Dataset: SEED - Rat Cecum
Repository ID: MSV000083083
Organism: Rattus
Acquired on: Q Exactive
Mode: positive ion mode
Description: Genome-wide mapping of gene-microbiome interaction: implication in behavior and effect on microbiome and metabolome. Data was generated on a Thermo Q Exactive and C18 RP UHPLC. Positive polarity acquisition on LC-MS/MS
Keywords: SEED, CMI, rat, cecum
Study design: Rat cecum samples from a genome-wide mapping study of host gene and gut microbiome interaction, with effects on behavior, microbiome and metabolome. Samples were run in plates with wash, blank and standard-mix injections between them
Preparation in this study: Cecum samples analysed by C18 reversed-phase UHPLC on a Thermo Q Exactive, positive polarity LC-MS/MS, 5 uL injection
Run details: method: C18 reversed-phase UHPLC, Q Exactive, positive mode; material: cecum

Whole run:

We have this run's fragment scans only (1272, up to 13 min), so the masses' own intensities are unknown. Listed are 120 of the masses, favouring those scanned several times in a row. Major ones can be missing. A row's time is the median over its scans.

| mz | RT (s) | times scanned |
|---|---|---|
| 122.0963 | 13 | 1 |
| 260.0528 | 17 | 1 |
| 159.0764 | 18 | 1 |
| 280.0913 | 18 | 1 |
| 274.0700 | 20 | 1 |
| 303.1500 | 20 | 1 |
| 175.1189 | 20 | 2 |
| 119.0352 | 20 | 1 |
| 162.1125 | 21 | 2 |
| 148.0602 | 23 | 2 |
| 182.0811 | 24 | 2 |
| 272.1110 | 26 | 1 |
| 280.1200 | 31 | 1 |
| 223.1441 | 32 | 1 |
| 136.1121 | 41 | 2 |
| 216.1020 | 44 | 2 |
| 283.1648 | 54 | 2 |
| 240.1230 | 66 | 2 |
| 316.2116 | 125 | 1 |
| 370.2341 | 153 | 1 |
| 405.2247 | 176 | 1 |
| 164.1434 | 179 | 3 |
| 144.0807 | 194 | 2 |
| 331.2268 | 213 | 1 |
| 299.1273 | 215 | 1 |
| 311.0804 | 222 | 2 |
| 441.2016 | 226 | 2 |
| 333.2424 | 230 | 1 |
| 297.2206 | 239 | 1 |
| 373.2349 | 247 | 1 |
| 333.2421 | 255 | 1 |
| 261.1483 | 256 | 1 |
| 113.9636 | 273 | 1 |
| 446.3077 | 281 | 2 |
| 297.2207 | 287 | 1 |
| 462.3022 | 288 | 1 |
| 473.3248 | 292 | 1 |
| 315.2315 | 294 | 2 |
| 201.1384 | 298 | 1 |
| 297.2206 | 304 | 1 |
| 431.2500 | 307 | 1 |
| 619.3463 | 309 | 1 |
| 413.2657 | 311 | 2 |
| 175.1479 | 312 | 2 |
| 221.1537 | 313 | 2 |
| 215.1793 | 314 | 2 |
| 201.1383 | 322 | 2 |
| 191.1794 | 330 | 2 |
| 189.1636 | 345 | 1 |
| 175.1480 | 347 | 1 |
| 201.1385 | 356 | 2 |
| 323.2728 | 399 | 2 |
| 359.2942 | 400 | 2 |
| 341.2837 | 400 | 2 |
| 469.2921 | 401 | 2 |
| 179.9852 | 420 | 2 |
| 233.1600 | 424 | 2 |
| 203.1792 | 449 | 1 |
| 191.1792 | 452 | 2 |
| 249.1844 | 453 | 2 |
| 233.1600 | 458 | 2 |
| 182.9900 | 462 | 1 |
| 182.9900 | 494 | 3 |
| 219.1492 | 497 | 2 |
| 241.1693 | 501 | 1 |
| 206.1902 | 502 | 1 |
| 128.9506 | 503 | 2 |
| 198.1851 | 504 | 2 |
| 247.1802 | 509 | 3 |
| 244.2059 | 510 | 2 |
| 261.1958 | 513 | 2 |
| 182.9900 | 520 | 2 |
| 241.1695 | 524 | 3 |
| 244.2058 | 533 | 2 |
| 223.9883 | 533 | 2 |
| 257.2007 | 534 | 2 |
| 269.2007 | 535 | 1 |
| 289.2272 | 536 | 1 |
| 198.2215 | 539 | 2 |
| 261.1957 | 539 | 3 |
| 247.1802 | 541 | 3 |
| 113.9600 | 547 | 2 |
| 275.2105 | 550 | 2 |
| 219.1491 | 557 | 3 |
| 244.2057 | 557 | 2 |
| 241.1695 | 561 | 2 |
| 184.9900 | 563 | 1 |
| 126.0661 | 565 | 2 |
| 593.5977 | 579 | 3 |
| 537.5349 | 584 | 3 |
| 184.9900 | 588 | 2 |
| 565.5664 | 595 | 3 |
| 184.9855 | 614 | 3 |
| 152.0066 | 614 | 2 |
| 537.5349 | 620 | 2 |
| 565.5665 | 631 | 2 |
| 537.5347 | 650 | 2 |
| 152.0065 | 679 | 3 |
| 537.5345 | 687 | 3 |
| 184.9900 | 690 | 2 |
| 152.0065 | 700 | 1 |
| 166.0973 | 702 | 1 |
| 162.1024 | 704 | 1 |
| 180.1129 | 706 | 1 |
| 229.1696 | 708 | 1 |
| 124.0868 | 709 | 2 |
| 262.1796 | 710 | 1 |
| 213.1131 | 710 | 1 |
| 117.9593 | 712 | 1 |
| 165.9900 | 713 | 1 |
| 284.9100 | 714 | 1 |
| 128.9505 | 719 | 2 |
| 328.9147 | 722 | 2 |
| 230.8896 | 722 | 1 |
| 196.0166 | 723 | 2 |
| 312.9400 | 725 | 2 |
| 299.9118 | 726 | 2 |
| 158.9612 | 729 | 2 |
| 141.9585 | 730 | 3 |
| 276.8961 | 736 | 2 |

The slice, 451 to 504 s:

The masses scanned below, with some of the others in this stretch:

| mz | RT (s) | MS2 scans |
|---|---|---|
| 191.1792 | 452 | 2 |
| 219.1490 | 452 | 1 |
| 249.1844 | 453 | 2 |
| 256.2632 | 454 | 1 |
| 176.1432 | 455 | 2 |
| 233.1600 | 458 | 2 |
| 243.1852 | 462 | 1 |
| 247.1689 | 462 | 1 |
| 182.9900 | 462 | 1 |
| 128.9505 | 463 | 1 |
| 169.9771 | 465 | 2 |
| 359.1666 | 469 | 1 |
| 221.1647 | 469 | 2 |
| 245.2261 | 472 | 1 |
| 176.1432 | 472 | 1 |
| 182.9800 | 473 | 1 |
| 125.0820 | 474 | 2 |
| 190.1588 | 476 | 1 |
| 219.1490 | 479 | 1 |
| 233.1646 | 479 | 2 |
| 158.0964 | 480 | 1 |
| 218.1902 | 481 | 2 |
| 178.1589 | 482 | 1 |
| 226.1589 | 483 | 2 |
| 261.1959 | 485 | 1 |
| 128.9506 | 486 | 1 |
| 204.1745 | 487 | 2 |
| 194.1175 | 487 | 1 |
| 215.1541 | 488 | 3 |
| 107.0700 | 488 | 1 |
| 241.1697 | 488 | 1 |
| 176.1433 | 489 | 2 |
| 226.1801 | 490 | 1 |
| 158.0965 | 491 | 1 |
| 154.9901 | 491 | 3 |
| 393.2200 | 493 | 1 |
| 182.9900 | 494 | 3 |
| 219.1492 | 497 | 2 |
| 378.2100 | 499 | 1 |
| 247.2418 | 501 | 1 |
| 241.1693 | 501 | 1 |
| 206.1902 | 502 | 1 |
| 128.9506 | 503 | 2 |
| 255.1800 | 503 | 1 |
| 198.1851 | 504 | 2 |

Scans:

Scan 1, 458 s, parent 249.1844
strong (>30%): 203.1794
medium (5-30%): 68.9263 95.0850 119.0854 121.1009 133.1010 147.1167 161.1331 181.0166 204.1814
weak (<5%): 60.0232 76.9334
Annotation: Ion C16H25O2+, likely [M+H]+ of C16H24O2; structure open. Confidence 0.93.
Peak assignments: 95.0850 C7H11+; 119.0854 C9H11+; 121.1009 C9H13+; 133.1010 C10H13+; 147.1167 C11H15+; 161.1331 C12H17+ (loss of C4H8O2); 203.1794 C15H23+ (loss of CH2O2)
Structure candidates for C16H24O2 [M+H]+, most likely first: CC1(C)CCCC2(C)C3CCOC(=O)C3=CCC12 (0.06); CC1=CCC2C(C)(C)CCCC23C(=O)OCCC13 (0.04); CC(C)C1CCC2(C)C(C)CC=C3C(=O)OC1C32 (0.03); something else (0.87)

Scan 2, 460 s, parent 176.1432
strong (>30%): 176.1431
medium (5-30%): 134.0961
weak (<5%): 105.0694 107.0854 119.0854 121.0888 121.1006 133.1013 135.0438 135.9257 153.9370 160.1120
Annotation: Ion formula C12H18N+; adduct and structure open. Confidence 1.00.
Peak assignments: 105.0694 C8H9+ (loss of C4H9N); 107.0854 C8H11+ (loss of C4H7N); 119.0854 C9H11+ (loss of C3H7N); 121.0888 C8H11N+•; 121.1006 C9H13+ (loss of C3H5N); 133.1013 C10H13+ (loss of C2H5N); 134.0961 C9H12N+ (loss of C3H6); 160.1120 C11H14N+ (loss of CH4); 176.1431 C12H18N+ (precursor)

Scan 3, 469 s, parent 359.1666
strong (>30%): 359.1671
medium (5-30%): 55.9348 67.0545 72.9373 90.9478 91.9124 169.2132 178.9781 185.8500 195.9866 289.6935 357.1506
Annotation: Probably not a sample metabolite as such: iron adduct ion, FeC17H34NOCl+. A better scan would help confirm this. Confidence 0.73.

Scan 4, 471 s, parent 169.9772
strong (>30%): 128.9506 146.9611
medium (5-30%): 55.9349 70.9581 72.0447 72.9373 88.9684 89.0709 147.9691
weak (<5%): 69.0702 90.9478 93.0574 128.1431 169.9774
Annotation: Reads as inorganic or metal-containing ion. Confidence 0.80.

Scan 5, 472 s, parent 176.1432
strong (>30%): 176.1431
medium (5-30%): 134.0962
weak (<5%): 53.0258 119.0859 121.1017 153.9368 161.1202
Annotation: Ion formula C12H18N+; adduct and structure open. Confidence 1.00.
Peak assignments: 119.0859 C9H11+ (loss of C3H7N); 121.1017 C9H13+ (loss of C3H5N); 134.0962 C9H12N+ (loss of C3H6); 176.1431 C12H18N+ (precursor)

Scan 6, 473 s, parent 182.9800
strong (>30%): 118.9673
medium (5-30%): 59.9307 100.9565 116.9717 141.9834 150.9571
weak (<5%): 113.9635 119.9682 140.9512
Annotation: Reads as inorganic or metal-containing ion. Confidence 0.80.

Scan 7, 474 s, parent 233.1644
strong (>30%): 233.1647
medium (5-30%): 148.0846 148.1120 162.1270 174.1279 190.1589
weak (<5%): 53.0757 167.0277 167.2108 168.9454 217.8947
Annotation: Ion C14H21N2O+, likely [M+H]+ of C14H20N2O; structure open. Confidence 0.77.
Peak assignments: 148.1120 C10H14N+ (loss of C4H7NO); 162.1270 C11H16N+ (loss of C3H5NO); 174.1279 C12H16N+ (loss of C2H5NO); 190.1589 C13H20N+ (loss of HNCO); 233.1647 C14H21N2O+ (precursor)

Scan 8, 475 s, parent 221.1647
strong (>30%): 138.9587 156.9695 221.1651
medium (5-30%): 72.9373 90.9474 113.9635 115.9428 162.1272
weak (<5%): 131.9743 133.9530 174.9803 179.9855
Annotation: Reads as inorganic or metal-containing ion. Confidence 0.80.

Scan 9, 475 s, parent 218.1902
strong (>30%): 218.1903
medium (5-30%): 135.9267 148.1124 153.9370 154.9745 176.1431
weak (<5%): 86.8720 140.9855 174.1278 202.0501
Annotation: Best ion formula, uncertain: C15H24N+.

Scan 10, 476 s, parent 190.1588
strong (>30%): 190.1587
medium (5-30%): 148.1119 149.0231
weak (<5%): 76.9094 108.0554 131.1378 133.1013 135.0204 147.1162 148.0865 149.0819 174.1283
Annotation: Ion formula C13H20N+; adduct and structure open. Confidence 1.00.
Peak assignments: 133.1013 C10H13+ (loss of C3H7N); 147.1162 C11H15+ (loss of C2H5N); 148.1119 C10H14N+ (loss of C3H6); 174.1283 C12H16N+ (loss of CH4); 190.1587 C13H20N+ (precursor)

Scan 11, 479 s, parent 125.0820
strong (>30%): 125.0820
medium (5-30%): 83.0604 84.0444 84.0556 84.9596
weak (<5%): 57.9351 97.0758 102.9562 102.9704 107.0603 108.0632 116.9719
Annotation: Best ion formula, uncertain: C5H9N4+.

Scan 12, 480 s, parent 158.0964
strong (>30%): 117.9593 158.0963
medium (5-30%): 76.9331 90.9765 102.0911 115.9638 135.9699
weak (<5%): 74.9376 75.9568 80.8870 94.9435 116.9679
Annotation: Reads as inorganic or metal-containing ion. Confidence 0.80.

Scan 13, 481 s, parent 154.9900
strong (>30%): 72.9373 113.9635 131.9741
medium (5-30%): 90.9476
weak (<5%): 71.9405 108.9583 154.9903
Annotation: Reads as inorganic or metal-containing ion. Confidence 0.80.

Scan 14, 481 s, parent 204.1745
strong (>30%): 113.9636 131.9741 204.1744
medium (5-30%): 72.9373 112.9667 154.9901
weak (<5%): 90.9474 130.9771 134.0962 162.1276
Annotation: Best ion formula, uncertain: C14H22N+. This ion alone may not settle the call. Some main peaks are unassigned, so the spectrum may be mixed.

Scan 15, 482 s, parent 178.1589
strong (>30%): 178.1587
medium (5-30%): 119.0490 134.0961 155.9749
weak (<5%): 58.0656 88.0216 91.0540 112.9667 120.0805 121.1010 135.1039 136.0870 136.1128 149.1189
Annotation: Ion formula C12H20N+; adduct and structure open. Confidence 0.96.
Peak assignments: 58.0656 C3H8N+; 91.0540 C7H7+ (loss of C5H13N); 120.0805 C8H10N+ (loss of C4H10); 121.1010 C9H13+ (loss of C3H7N); 134.0961 C9H12N+ (loss of C3H8); 135.1039 C9H13N+•; 136.1128 C9H14N+ (loss of C3H6); 149.1189 C10H15N+•; 178.1587 C12H20N+ (precursor)

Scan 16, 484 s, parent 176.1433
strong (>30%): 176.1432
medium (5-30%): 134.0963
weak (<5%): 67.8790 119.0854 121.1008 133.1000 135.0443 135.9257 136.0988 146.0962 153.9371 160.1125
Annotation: Ion formula C12H18N+; adduct and structure open. Confidence 1.00.
Peak assignments: 119.0854 C9H11+ (loss of C3H7N); 121.1008 C9H13+ (loss of C3H5N); 134.0963 C9H12N+ (loss of C3H6); 146.0962 C10H12N+ (loss of C2H6); 160.1125 C11H14N+ (loss of CH4); 176.1432 C12H18N+ (precursor)

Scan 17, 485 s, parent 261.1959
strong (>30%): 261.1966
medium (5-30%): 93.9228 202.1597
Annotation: Ion C16H25N2O+, likely [M+H]+ of C16H24N2O; structure open. A better scan would help confirm this. Confidence 0.74.
Peak assignments: 202.1597 C14H20N+ (loss of C2H5NO); 261.1966 C16H25N2O+ (precursor)

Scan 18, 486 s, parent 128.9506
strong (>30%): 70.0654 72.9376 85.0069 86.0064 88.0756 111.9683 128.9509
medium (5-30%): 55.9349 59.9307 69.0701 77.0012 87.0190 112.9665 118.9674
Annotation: Reads as inorganic or metal-containing ion. A better scan would help confirm this. Confidence 0.78.

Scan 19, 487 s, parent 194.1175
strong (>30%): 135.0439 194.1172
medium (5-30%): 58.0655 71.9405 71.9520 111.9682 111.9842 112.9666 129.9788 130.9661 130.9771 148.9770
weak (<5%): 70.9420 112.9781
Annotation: Ion C11H16NO2+, likely [M]+ of C11H16NO2; structure open.

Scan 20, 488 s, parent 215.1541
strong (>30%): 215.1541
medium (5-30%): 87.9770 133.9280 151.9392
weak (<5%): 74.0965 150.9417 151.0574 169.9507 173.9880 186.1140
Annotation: Reads as inorganic or metal-containing ion. Confidence 0.80.

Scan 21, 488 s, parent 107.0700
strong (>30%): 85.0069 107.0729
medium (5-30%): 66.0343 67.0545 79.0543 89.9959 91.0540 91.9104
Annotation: No formula scored well. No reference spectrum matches.

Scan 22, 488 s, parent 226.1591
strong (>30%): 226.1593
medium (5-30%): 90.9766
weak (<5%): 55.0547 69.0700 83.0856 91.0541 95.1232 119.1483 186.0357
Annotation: By mass alone: 91.0541 C7H7+, 69.0700 C5H9+, 55.0547 C4H7+. Possible markers: 91.0541 (benzyl or tropylium). No formula scored well. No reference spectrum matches.

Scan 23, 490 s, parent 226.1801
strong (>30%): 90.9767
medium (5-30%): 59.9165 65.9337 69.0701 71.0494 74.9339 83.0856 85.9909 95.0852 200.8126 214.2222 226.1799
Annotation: Best ion formula, uncertain: C13H24NO2+. A better scan would help confirm this.

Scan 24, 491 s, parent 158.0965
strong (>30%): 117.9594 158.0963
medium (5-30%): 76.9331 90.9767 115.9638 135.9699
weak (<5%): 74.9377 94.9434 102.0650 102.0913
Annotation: Reads as inorganic or metal-containing ion. Confidence 0.80.

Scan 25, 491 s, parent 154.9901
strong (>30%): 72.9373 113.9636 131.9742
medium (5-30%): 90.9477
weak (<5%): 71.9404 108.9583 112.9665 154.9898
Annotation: Reads as inorganic or metal-containing ion. Confidence 0.80.

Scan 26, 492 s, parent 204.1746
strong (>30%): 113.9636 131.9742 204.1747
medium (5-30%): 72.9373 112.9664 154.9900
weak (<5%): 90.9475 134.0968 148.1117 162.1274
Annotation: Ion formula C14H22N+; adduct and structure open. This ion alone may not settle the call. Some main peaks are unassigned, so the spectrum may be mixed.

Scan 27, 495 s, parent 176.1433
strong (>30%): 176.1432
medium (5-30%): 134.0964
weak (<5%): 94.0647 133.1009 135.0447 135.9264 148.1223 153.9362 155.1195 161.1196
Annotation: Ion formula C12H18N+; adduct and structure open. Confidence 1.00.
Peak assignments: 94.0647 C6H8N+ (loss of C6H10); 133.1009 C10H13+ (loss of C2H5N); 134.0964 C9H12N+ (loss of C3H6); 176.1432 C12H18N+ (precursor)

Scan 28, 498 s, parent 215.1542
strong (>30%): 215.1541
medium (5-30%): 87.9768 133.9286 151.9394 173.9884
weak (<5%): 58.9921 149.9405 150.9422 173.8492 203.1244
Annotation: Reads as inorganic or metal-containing ion. Confidence 0.80.

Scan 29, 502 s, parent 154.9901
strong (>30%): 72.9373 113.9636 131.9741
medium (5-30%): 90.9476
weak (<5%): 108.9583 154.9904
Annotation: Reads as inorganic or metal-containing ion. Confidence 0.80.

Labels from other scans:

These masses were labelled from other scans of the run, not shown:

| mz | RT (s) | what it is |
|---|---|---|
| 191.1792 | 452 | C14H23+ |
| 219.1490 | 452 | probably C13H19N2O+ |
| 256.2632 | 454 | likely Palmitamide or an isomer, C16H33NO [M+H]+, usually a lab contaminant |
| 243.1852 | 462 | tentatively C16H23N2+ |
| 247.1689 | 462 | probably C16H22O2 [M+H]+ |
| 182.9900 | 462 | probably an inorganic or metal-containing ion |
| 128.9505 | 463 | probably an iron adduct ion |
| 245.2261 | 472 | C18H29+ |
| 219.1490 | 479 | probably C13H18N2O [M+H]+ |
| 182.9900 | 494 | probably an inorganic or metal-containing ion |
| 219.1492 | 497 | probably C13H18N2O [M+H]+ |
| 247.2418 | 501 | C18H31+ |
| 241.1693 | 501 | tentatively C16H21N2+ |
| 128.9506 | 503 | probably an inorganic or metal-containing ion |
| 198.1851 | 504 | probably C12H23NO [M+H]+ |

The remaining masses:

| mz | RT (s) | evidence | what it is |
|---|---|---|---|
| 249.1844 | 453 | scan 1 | probably C16H24O2 [M+H]+ |
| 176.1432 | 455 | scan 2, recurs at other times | C12H18N+ (perhaps background, or a peak's tail) |
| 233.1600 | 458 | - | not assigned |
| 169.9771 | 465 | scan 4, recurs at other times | probably an inorganic or metal-containing ion (perhaps background, or a peak's tail) |
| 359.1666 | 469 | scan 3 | probably an iron adduct ion |
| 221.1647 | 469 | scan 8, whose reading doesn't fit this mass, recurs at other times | not assigned (perhaps background, or a peak's tail) |
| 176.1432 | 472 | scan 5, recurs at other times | C12H18N+ (perhaps background, or a peak's tail) |
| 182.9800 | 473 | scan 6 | probably an inorganic or metal-containing ion |
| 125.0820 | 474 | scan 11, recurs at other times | tentatively C5H9N4+ (perhaps background, or a peak's tail) |
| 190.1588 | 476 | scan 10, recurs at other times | C13H20N+ (perhaps background, or a peak's tail) |
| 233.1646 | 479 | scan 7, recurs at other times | probably C14H20N2O [M+H]+ (perhaps background, or a peak's tail) |
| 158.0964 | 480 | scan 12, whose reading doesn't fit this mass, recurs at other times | not assigned (perhaps background, or a peak's tail) |
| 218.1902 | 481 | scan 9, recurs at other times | tentatively C15H24N+ (perhaps background, or a peak's tail) |
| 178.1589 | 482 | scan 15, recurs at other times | C12H20N+ (perhaps background, or a peak's tail) |
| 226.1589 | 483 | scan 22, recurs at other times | not assigned (perhaps background, or a peak's tail) |
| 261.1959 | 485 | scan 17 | probably C16H24N2O [M+H]+ |
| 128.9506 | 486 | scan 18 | probably an inorganic or metal-containing ion |
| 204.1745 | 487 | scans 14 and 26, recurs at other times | tentatively C14H22N+ (the spectrum may be mixed) (perhaps background, or a peak's tail) |
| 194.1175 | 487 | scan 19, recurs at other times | probably C11H16NO2 [M]+ (perhaps background, or a peak's tail) |
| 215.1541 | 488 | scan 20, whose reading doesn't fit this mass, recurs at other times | not assigned (perhaps background, or a peak's tail) |
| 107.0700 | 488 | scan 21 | not assigned |
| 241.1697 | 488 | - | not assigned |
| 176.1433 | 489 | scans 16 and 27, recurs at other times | C12H18N+ (perhaps background, or a peak's tail) |
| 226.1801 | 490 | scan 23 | tentatively C13H24NO2+ |
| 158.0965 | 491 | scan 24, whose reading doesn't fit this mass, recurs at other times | not assigned (perhaps background, or a peak's tail) |
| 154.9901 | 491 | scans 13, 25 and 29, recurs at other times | probably an inorganic or metal-containing ion (perhaps background, or a peak's tail) |
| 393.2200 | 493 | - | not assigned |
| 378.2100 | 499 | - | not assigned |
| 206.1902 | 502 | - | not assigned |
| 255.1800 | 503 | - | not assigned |